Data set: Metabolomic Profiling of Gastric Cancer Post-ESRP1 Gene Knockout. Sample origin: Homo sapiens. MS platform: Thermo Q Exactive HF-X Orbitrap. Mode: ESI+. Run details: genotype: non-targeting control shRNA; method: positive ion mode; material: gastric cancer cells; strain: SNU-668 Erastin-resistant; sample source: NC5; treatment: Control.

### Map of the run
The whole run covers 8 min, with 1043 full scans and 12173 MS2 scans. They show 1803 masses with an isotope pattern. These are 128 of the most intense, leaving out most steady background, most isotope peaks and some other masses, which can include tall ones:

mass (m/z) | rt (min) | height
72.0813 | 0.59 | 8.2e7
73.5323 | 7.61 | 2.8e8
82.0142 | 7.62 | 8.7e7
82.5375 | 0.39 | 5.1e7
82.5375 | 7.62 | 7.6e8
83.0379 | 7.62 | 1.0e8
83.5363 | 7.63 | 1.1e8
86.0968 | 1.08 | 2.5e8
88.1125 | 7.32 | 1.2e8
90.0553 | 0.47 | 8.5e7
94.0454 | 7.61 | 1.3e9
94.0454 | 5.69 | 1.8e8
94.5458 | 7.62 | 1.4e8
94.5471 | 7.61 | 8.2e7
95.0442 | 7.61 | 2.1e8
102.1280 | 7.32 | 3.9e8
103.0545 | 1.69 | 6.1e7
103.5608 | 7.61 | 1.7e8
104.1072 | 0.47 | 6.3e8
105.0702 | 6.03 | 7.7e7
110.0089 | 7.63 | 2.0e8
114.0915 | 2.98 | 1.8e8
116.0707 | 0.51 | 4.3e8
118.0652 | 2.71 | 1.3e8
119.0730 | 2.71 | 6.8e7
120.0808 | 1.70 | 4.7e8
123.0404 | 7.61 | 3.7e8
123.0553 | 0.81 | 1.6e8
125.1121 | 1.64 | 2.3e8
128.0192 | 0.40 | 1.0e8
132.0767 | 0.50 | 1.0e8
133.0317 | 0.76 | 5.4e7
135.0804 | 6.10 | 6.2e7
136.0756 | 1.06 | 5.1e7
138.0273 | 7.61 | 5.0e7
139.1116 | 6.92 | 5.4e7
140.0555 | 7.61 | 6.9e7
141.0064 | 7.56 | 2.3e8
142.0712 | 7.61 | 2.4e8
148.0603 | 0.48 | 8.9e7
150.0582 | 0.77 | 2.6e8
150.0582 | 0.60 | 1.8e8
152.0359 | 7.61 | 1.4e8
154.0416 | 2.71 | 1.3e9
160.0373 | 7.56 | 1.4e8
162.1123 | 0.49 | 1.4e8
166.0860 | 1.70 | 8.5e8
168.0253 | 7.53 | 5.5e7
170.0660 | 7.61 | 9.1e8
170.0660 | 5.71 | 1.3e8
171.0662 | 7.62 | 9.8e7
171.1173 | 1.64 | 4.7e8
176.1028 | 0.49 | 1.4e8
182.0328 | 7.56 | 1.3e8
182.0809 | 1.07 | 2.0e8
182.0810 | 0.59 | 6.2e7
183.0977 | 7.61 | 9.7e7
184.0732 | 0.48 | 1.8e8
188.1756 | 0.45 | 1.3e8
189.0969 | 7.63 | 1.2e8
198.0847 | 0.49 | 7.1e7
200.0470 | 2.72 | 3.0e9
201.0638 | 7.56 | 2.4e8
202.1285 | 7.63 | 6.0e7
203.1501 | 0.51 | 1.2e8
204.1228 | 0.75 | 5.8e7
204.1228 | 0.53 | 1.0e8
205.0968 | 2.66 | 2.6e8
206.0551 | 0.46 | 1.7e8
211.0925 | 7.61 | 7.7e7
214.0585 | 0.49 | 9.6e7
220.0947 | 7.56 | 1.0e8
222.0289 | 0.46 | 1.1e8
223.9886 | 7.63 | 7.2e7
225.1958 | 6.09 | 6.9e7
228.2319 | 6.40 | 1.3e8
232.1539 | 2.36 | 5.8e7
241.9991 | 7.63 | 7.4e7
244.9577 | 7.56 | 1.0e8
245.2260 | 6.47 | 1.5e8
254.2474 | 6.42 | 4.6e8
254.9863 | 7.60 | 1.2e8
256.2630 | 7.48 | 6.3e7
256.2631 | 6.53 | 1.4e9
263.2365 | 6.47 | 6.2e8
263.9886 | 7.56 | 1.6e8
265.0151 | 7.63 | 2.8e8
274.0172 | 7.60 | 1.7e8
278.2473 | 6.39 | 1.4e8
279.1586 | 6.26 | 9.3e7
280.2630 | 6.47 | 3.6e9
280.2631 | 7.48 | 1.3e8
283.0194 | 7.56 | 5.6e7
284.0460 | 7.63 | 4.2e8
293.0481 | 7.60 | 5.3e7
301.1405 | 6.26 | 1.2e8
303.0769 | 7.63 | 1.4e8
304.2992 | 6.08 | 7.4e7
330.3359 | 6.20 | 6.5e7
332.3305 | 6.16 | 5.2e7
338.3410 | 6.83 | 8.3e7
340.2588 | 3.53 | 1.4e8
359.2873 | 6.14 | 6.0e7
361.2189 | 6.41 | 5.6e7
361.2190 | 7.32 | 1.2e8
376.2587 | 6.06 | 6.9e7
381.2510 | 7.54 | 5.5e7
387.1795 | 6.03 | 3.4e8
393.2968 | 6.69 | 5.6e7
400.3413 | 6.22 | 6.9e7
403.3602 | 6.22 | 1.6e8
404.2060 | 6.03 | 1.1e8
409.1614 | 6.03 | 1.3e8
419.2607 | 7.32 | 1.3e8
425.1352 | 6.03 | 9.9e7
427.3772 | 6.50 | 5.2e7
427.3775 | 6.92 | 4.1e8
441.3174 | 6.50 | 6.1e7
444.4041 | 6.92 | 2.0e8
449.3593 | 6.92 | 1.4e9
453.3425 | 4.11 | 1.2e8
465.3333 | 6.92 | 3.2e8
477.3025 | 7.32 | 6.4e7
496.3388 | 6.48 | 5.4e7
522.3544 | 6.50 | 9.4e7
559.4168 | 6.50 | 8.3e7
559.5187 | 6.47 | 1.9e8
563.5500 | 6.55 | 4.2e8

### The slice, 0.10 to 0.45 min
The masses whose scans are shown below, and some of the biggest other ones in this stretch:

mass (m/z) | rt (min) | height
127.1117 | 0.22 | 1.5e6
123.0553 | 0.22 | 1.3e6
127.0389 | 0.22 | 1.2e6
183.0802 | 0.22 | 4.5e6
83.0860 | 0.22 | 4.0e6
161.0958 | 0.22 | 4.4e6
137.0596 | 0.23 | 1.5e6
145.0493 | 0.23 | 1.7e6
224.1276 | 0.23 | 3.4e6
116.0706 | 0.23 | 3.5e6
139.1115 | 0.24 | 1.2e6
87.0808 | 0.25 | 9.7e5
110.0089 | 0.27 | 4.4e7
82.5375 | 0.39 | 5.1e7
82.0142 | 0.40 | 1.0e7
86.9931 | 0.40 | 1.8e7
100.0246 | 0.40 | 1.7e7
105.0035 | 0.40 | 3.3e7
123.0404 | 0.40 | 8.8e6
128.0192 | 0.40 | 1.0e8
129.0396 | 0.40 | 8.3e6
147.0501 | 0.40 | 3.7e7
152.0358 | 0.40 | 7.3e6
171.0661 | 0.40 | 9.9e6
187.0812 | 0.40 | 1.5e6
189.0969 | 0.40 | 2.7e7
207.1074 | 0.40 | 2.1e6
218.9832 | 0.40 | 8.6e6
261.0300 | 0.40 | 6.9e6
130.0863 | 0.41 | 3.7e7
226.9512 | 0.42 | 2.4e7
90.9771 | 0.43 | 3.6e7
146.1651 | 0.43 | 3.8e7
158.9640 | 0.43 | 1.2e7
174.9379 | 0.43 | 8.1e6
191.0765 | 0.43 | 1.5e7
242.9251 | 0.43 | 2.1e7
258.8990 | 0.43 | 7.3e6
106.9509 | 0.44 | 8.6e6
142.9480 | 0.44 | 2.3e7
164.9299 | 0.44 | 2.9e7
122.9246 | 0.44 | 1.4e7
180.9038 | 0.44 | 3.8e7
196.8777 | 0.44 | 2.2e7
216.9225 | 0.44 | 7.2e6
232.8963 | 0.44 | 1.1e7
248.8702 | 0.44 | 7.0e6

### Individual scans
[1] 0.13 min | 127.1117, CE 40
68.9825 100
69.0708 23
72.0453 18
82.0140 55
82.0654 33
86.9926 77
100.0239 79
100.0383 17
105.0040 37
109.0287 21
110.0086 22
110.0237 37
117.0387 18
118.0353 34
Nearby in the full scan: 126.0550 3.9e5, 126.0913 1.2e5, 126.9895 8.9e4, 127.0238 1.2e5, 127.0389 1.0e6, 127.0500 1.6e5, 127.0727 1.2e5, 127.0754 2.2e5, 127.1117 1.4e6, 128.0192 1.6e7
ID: Ion formula probably C8H15O+. Another ion of the same compound would help confirm this. Some main peaks are unassigned, so the spectrum may be mixed. The spectrum may be mixed.

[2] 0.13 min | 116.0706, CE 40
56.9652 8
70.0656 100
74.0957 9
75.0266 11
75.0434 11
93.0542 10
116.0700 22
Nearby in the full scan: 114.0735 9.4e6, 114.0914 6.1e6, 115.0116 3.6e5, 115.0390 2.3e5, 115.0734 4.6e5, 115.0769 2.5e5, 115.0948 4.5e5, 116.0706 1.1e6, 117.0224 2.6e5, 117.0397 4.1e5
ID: Tentatively Proline, O=C(O)C1CCCN1 or a related isomer (C5H9NO2, [M+H]+). Confidence 0.66.
Peak formulas, by exact mass: 70.0656 C4H8N+ loss of CH2O2; 75.0434 C3H7O2+ loss of C2H3N; 116.0700 C5H10NO2+ precursor
Chance of each structure for C5H9NO2 [M+H]+: Proline, O=C(O)C1CCCN1: 33%; not listed: 67%

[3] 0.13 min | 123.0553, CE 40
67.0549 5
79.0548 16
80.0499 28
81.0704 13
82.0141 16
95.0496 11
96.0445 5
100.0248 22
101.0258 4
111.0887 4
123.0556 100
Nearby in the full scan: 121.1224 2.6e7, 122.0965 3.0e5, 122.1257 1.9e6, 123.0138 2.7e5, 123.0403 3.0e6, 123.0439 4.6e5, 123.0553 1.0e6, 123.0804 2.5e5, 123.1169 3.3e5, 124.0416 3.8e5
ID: [M+H]+ of C6H6N2O; probably Nicotinamide, NC(=O)c1cccnc1 or a near isomer. The spectrum may be mixed.

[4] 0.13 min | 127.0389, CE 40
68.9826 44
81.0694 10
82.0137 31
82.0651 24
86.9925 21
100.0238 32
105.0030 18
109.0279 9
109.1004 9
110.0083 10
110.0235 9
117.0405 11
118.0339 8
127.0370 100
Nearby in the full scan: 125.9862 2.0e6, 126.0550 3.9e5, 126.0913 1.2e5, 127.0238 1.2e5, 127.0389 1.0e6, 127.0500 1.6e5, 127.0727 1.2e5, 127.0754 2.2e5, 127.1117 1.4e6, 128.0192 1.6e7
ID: Reads as magnesium adduct ion (MgC8H7+). Confidence 0.51. The spectrum may be mixed.

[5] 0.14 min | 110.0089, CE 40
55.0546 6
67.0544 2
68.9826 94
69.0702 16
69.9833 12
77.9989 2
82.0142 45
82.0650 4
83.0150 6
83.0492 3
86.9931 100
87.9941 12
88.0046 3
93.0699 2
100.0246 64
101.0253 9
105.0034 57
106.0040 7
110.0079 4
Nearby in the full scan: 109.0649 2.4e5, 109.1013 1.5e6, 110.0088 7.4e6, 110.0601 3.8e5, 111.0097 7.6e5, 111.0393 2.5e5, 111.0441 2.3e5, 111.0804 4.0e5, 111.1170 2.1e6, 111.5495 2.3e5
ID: Reads as magnesium adduct ion (MgC3H4NO2+). Confidence 0.96.

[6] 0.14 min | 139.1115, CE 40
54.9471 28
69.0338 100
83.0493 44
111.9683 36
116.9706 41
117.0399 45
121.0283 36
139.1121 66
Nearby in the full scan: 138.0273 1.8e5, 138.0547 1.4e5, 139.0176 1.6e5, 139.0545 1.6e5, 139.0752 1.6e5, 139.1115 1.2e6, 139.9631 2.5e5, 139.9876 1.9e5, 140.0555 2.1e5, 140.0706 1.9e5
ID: The ion is C9H15O+.

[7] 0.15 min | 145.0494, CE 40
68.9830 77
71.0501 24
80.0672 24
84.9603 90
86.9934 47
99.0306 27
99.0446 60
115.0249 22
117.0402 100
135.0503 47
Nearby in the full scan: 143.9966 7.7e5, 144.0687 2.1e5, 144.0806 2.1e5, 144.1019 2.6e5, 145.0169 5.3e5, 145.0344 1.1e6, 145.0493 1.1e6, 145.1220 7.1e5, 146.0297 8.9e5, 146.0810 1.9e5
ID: The ion is C6H9O4+. Some main peaks are unassigned, so the spectrum may be mixed. The spectrum may be mixed.

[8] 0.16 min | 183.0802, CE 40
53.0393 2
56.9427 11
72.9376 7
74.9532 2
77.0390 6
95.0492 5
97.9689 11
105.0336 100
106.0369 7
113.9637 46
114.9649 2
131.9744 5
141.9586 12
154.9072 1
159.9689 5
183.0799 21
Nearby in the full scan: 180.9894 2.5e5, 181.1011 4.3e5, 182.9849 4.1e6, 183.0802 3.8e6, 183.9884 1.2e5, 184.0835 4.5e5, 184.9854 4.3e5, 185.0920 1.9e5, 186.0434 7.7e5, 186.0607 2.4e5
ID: Tentatively Benzophenone, O=C(c1ccccc1)c1ccccc1 or a related isomer (C13H10O, [M+H]+). Confidence 0.68. Likely class: Benzene and substituted derivatives. The spectrum may be mixed.
Peak formulas, by exact mass: 77.0390 C6H5+; 95.0492 C6H7O+ loss of C7H4; 105.0336 C7H5O+ loss of C6H6; 183.0799 C13H11O+ precursor
Chance of each structure for C13H10O [M+H]+: Benzophenone, O=C(c1ccccc1)c1ccccc1: 48%; not listed: 52%

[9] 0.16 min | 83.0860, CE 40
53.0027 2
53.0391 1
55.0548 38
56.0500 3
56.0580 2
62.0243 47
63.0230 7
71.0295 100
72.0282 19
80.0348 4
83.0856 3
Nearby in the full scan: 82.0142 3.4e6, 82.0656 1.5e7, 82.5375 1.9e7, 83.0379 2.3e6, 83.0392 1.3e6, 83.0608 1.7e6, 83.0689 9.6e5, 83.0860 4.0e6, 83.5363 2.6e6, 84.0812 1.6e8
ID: Mass differences fit C2H4 to 55.0548. Fragments with one fitting formula: 55.0548 C4H7+. The spectrum may be mixed.

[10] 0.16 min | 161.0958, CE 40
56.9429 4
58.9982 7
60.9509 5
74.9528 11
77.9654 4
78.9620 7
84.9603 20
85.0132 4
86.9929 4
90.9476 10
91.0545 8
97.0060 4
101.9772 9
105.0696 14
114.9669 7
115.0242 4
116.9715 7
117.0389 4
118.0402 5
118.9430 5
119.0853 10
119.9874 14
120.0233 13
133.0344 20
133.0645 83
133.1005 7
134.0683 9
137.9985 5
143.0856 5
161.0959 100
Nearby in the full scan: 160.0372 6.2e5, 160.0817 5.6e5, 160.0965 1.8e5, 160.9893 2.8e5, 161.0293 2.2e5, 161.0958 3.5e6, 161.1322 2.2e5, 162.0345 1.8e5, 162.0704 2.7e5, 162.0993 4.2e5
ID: Likely formula C11H12O ([M+H]+, ion C11H13O+). Confidence 0.83.
Peak formulas, by exact mass: 91.0545 C7H7+ loss of C4H6O; 105.0696 C8H9+ loss of C3H4O; 119.0853 C9H11+ loss of C2H2O; 133.0645 C9H9O+ loss of C2H4; 133.1005 C10H13+ loss of CO; 143.0856 C11H11+ loss of H2O; 161.0959 C11H13O+ precursor
Chance of each structure: Ethyl 3-phenylpropionate, CCOC(=O)CCc1ccccc1 as [M+H-H2O]+: 7%; 1-(4-prop-2-enylphenyl)ethanone, C=CCc1ccc(C(C)=O)cc1 as [M+H]+: 4%; not listed: 89%

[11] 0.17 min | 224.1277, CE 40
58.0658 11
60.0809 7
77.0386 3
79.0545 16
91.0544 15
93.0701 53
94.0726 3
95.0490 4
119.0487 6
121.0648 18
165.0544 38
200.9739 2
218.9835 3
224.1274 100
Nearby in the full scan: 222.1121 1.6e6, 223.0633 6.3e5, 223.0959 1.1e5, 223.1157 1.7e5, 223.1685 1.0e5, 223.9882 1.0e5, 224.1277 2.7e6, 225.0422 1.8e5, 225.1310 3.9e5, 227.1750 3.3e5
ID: The ion is C12H18NO3+. Confidence 1.00.
Peak formulas, by exact mass: 58.0658 C3H8N+; 60.0809 C3H10N+; 77.0386 C6H5+; 79.0545 C6H7+; 91.0544 C7H7+; 93.0701 C7H9+; 95.0490 C6H7O+; 119.0487 C8H7O+; 121.0648 C8H9O+; 165.0544 C9H9O3+ loss of C3H9N; 224.1274 C12H18NO3+ precursor
Chance of each structure for C12H18NO3 [M]+: tyrosine betaine, C[N+](C)(C)C(Cc1ccc(O)cc1)C(=O)O: 10%; C[N+](C)(C)CC(OC(=O)O)c1ccccc1 (in silico): 5%; not listed: 85%

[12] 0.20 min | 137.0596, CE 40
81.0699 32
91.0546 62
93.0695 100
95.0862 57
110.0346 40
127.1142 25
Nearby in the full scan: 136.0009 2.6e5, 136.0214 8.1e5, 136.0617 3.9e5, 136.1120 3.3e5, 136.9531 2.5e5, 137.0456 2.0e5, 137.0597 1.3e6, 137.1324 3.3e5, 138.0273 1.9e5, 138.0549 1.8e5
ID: Likely formula C8H8O2 ([M+H]+, ion C8H9O2+). Confidence 0.99.
Peak formulas, by exact mass: 81.0699 C6H9+ loss of C2O2; 91.0546 C7H7+ loss of CH2O2; 93.0695 C7H9+ loss of CO2
Chance of each structure for C8H8O2 [M+H]+: 4-Methylbenzoic acid, Cc1ccc(C(=O)O)cc1: 17%; Phenylacetic acid, O=C(O)Cc1ccccc1: 7%; o-Toluic acid, Cc1ccccc1C(=O)O: 7%; Methyl benzoate, COC(=O)c1ccccc1: 3%; not listed: 66%

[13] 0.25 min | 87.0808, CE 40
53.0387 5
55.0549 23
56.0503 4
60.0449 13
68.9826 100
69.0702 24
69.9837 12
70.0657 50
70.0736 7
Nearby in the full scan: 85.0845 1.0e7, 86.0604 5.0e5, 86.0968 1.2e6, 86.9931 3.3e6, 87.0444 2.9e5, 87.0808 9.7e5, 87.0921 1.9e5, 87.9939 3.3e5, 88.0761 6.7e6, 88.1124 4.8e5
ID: Fragments with one fitting formula: 69.0702 C5H9+. The spectrum may be mixed.

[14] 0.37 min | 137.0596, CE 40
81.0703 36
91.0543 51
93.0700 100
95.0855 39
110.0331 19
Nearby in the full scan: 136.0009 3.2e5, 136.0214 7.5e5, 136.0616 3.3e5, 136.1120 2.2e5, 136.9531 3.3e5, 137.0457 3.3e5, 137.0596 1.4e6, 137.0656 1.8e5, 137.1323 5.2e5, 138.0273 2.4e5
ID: Likely formula C8H8O2 ([M+H]+, ion C8H9O2+). Confidence 0.86. The spectrum may be mixed.
Peak formulas, by exact mass: 81.0703 C6H9+ loss of C2O2; 91.0543 C7H7+ loss of CH2O2; 93.0700 C7H9+ loss of CO2
Chance of each structure for C8H8O2 [M+H]+: Phenylacetic acid, O=C(O)Cc1ccccc1: 10%; 4-Methylbenzoic acid, Cc1ccc(C(=O)O)cc1: 8%; o-Toluic acid, Cc1ccccc1C(=O)O: 7%; 4,7-dihydro-3H-2-benzofuran-1-one, O=C1OCC2=C1CC=CC2: 6%; not listed: 69%

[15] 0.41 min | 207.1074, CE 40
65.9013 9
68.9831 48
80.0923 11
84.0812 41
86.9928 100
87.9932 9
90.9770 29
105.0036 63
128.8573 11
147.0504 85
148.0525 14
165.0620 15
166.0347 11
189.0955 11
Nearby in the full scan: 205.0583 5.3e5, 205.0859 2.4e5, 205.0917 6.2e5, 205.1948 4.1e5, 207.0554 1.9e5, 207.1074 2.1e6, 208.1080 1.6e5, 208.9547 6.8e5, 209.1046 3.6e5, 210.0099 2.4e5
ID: Mass differences fit C3H6 to 165.0620.

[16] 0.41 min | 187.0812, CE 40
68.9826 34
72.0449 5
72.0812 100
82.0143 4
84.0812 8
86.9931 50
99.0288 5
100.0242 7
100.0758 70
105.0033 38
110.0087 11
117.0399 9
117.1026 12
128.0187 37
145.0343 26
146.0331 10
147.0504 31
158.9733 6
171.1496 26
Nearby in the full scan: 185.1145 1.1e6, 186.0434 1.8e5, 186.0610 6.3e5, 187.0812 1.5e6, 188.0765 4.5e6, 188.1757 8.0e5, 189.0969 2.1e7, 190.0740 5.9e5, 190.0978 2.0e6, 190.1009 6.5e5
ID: Mass differences fit C3H6 to 145.0343.

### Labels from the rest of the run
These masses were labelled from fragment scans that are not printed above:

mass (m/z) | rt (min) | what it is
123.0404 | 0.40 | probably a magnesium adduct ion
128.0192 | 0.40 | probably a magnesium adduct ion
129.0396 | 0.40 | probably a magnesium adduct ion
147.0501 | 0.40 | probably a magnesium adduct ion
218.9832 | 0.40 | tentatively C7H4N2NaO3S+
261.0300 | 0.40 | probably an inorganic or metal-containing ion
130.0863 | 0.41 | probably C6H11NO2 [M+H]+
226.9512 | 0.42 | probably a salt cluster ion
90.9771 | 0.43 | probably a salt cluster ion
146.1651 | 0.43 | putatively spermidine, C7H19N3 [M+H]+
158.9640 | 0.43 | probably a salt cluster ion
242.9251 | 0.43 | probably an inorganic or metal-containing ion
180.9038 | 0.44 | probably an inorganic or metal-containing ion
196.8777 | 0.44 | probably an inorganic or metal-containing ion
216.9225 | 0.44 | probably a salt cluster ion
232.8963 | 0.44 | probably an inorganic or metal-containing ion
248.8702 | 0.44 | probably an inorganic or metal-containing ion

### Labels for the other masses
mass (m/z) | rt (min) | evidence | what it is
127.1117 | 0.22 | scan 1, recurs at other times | tentatively C8H15O+ (the spectrum may be mixed) (perhaps background, or a peak's tail)
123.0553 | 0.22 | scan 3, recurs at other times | likely Nicotinamide or an isomer, C6H6N2O [M+H]+ (the spectrum may be mixed) (perhaps background, or a peak's tail)
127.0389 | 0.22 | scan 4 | probably a magnesium adduct ion
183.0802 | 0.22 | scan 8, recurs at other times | tentatively Benzophenone or an isomer, C13H10O [M+H]+ (the spectrum may be mixed), usually a lab contaminant (perhaps background, or a peak's tail)
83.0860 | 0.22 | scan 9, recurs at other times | unknown (perhaps background, or a peak's tail)
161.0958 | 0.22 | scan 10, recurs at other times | probably C11H12O [M+H]+ (perhaps background, or a peak's tail)
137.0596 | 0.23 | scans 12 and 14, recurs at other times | probably C8H8O2 [M+H]+ (perhaps background, or a peak's tail)
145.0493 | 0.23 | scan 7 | probably C6H9O4+ (the spectrum may be mixed)
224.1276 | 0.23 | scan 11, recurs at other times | C12H18NO3+ (perhaps background, or a peak's tail)
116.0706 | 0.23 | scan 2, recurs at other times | tentatively Proline or an isomer, C5H9NO2 [M+H]+ (perhaps background, or a peak's tail)
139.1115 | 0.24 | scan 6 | probably C9H15O+
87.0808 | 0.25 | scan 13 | unknown
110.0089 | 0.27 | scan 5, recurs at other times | probably a magnesium adduct ion (perhaps background, or a peak's tail)
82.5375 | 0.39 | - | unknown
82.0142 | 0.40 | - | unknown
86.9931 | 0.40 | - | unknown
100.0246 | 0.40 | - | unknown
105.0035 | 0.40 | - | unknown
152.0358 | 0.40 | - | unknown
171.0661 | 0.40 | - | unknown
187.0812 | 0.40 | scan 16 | unknown
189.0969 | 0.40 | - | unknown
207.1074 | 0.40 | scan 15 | unknown
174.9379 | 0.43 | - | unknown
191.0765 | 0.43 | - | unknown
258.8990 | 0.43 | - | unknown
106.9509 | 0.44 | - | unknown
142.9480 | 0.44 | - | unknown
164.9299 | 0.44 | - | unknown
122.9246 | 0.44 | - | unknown